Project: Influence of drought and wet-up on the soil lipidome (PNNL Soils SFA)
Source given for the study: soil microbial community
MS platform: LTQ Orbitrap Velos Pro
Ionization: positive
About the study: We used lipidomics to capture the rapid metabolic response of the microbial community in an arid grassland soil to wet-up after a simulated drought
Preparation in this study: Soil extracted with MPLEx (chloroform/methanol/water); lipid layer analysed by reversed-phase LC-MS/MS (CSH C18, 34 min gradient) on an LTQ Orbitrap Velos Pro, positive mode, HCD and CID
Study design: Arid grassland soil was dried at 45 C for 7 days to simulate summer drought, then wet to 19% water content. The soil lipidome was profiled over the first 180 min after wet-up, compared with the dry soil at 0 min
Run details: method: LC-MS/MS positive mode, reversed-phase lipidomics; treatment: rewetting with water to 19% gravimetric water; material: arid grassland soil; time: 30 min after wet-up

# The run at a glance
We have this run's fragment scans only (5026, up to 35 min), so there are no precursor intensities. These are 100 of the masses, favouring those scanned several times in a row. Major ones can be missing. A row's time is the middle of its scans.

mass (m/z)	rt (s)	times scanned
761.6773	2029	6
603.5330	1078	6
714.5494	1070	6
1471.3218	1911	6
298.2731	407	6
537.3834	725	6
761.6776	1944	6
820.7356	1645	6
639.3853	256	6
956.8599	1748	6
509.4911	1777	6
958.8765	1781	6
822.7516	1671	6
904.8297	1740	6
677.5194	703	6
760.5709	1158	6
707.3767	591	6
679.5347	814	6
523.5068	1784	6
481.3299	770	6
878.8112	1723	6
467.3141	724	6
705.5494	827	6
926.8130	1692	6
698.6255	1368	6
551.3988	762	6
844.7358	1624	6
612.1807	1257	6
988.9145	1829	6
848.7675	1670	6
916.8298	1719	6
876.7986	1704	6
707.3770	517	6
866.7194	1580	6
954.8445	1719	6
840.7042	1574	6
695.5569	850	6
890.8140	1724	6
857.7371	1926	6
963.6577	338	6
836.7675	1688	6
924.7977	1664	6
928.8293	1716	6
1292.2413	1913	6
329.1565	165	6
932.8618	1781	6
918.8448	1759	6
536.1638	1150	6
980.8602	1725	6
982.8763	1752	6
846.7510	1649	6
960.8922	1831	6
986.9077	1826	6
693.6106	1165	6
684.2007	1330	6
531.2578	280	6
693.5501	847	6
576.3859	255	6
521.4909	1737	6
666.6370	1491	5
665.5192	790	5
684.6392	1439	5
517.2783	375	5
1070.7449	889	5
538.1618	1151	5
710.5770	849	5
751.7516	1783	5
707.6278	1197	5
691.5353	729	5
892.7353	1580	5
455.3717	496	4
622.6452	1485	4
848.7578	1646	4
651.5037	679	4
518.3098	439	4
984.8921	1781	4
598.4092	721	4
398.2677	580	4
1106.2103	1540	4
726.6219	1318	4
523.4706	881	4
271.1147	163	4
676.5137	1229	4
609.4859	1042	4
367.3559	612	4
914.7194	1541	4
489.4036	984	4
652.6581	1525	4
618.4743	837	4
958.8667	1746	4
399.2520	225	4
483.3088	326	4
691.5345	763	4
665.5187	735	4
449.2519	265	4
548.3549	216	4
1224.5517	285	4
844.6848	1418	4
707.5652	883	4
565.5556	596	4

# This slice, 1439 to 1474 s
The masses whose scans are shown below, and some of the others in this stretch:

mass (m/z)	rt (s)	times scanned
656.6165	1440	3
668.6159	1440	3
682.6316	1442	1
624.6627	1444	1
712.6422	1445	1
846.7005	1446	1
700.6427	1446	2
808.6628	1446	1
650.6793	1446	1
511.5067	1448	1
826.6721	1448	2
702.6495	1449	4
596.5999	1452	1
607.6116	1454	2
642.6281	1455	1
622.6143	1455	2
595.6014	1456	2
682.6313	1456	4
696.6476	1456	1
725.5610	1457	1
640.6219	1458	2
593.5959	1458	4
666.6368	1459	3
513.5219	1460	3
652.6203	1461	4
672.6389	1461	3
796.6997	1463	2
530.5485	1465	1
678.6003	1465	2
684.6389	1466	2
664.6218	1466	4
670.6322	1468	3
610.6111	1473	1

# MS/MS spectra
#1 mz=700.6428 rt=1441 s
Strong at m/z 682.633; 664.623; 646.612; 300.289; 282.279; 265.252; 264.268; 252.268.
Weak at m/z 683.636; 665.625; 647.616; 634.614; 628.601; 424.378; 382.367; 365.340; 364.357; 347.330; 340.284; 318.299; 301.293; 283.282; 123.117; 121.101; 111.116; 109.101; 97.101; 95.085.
Likely formula C42H85NO6 ([M+H]+, ion C42H86NO6+). Confidence 0.99. Likely class: Sphingolipids.
Assigned peaks: 682.633 = C42H84NO5+ loss of H2O | 664.623 = C42H82NO4+ loss of 2 H2O | 646.612 = C42H80NO3+ loss of 3 H2O | 364.357 = C24H46NO+ | 340.284 = C20H38NO3+ | 318.299 = C18H40NO3+ | 300.289 = C18H38NO2+ | 282.279 = C18H36NO+ | 265.252 = C18H33O+ | 264.268 = C18H34N+ | 252.268 = C17H34N+ | 109.101 = C8H13+ | 95.085 = C7H11+

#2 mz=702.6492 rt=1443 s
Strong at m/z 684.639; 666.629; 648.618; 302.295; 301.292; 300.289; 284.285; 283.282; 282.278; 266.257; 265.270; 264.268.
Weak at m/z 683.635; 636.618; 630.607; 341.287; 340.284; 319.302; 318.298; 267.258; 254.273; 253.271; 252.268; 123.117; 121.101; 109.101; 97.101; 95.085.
The ion is C42H86NO6+. What was isolated is the M+2 isotope of that ion.

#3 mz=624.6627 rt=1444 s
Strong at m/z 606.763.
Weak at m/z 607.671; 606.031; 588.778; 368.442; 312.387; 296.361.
Reads as inorganic or metal-containing ion. This scan alone may not settle the call. Confidence 0.78.

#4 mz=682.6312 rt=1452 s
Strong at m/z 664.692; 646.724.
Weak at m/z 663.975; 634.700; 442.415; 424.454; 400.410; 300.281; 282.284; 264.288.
Reads as inorganic or metal-containing ion. Confidence 0.80.

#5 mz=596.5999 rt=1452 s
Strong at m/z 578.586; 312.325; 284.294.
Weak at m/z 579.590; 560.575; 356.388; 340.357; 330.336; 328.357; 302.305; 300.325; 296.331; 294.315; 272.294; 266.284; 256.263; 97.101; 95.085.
Likely the lipid Cer 38:0;O2 (C38H77NO3, [M+H]+). Confidence 0.75.
Assigned peaks: 578.586 = C38H76NO2+ loss of H2O | 560.575 = C38H74NO+ loss of 2 H2O | 356.388 = C23H50NO+ | 330.336 = C20H44NO2+ | 328.357 = C21H46NO+ | 312.325 = C20H42NO+ | 300.325 = C19H42NO+ | 294.315 = C20H40N+ | 284.294 = C18H38NO+ | 272.294 = C17H38NO+ | 266.284 = C18H36N+

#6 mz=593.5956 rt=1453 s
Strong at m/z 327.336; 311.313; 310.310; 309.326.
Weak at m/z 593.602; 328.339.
[M+H]+ of C38H76N2O2; probably CCCCCCCCCCCCCCCCCC(=O)NCCNC(=O)CCCCCCCCCCCCCCCCC or a near isomer. Confidence 0.75. Likely class: Fatty Acyls.
Assigned peaks: 593.602 = C38H77N2O2+ (precursor) | 327.336 = C20H43N2O+ | 310.310 = C20H40NO+ | 309.326 = C20H41N2+

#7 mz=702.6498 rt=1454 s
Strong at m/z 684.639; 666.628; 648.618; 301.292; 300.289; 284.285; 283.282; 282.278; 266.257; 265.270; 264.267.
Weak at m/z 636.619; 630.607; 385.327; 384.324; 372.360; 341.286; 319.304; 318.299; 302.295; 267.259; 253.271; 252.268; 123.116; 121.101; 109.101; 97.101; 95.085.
Best ion formula, uncertain: C42H86NO6+. What was isolated is the M+2 isotope of that ion.

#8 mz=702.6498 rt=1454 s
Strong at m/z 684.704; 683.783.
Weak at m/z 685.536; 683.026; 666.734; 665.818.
The ion is C42H86NO6+. What was isolated is the M+2 isotope of that ion.

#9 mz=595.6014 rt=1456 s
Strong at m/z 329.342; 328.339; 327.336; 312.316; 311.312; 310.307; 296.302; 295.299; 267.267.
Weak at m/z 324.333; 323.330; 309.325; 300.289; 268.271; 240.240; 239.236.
Best ion formula, uncertain: C38H77N2O2+. What was isolated is the M+2 isotope of that ion.

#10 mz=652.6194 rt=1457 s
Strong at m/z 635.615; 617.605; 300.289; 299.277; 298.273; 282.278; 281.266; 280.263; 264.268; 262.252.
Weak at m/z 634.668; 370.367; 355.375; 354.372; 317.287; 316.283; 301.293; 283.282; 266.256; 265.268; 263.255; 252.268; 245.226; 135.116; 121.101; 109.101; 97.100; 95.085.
Best ion formula, uncertain: C41H82NO4+.

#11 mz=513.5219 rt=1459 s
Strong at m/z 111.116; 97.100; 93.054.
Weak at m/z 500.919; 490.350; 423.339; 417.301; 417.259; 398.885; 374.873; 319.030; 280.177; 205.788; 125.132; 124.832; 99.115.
Formula candidates: C33H69O3+, score 0.83. If right, neutral C33H68O3, [M+H]+. Under C33H69O3+: peaks explained: 125.132 C9H17+, 111.116 C8H15+, 97.100 C7H13+, 93.054 C3H9O3+.

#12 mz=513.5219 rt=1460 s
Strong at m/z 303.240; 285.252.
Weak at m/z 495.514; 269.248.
The ion is C33H69O3+. This scan alone may not settle the call. Some main peaks are unassigned, so the spectrum may be mixed.

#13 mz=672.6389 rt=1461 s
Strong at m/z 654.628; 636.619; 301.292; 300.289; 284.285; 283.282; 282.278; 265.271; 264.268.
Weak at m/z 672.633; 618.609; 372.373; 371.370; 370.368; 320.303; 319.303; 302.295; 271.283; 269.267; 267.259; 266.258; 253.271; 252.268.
The ion is C41H84NO5+. What was isolated is the M+2 isotope of that ion.

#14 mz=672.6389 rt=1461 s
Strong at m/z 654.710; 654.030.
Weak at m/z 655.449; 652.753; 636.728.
The ion is C41H84NO5+. What was isolated is the M+2 isotope of that ion.

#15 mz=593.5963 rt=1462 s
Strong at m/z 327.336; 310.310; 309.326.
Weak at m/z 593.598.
[M+H]+ of C38H76N2O2; probably CCCCCCCCCCCCCCCCCC(=O)NCCNC(=O)CCCCCCCCCCCCCCCCC or a near isomer. Confidence 0.75. Likely class: Fatty Acyls.
Assigned peaks: 593.598 = C38H77N2O2+ (precursor) | 327.336 = C20H43N2O+ | 310.310 = C20H40NO+ | 309.326 = C20H41N2+

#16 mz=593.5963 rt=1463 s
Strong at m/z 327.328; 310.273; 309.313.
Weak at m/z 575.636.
The ion is C38H77N2O2+. This scan alone may not settle the call. Confidence 0.97.
Assigned peaks: 310.273 = C19H36NO2+ | 309.313 = C21H41O+

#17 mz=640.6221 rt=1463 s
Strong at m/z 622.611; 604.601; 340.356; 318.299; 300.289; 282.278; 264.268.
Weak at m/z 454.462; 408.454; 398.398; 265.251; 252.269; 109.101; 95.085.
Likely the lipid Cer 40:0;O3 (C40H81NO4, [M+H]+). Confidence 0.77.
Assigned peaks: 622.611 = C40H80NO3+ loss of H2O | 604.601 = C40H78NO2+ loss of 2 H2O | 408.454 = C28H58N+ | 340.356 = C22H46NO+ | 318.299 = C18H40NO3+ | 300.289 = C18H38NO2+ | 282.278 = C18H36NO+ | 265.251 = C18H33O+ | 264.268 = C18H34N+ | 252.269 = C17H34N+

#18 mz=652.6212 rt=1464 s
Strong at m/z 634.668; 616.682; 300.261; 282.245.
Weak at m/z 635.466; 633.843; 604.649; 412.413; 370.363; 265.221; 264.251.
Best ion formula, uncertain: C41H82NO4+. This scan alone may not settle the call. Some main peaks are unassigned, so the spectrum may be mixed.

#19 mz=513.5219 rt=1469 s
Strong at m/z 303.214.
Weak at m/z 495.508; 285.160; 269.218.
The ion is C33H69O3+. This scan alone may not settle the call. Some main peaks are unassigned, so the spectrum may be mixed.

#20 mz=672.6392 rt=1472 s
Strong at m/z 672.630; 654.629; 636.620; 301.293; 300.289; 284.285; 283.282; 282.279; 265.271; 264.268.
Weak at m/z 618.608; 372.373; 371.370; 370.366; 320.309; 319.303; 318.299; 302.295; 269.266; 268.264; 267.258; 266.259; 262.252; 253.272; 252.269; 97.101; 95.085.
Best ion formula, uncertain: C41H84NO5+. What was isolated is the M+2 isotope of that ion.

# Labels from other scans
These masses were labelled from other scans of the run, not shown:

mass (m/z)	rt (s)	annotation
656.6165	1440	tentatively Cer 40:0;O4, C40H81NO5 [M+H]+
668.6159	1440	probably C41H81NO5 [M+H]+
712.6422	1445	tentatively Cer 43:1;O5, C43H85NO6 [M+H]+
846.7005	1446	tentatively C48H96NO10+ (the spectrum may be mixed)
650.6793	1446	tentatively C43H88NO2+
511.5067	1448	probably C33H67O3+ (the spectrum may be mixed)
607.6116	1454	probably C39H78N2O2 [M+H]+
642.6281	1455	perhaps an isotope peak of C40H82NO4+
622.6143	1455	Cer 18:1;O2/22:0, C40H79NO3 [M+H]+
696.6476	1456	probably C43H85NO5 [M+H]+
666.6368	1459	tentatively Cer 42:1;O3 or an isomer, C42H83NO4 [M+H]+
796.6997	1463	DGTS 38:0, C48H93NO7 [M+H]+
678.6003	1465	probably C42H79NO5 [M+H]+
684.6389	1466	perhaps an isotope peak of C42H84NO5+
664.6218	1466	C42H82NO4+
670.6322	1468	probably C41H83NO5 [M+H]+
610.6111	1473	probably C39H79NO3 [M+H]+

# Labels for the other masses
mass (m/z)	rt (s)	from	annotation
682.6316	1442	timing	probably [M+H-H2O]+ of the molecule that gives 700.6427 (C42H85NO6)
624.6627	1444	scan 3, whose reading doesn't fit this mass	not assigned
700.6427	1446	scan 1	probably C42H85NO6 [M+H]+
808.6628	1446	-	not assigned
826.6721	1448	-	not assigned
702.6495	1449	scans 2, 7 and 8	perhaps an isotope peak of C42H86NO6+
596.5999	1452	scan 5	likely Cer 38:0;O2, C38H77NO3 [M+H]+
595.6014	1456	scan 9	perhaps an isotope peak of C38H77N2O2+
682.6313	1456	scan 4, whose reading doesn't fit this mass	not assigned
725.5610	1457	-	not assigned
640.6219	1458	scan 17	likely Cer 40:0;O3, C40H81NO4 [M+H]+
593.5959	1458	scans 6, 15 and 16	likely CCCCCCCCCCCCCCCCCC(=O)NCCNC(=O)CCCCCCCCCCCCCCCCC or an isomer, C38H76N2O2 [M+H]+, usually a lab contaminant
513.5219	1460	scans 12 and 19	probably C33H69O3+ (the spectrum may be mixed)
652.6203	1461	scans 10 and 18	tentatively C41H82NO4+
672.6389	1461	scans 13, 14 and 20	perhaps an isotope peak of C41H84NO5+
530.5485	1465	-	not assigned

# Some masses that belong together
- At 1446 s, 2 masses probably come from one molecule, C42H85NO6: 700.6427 [M+H]+ and 682.6316 [M+H-H2O]+.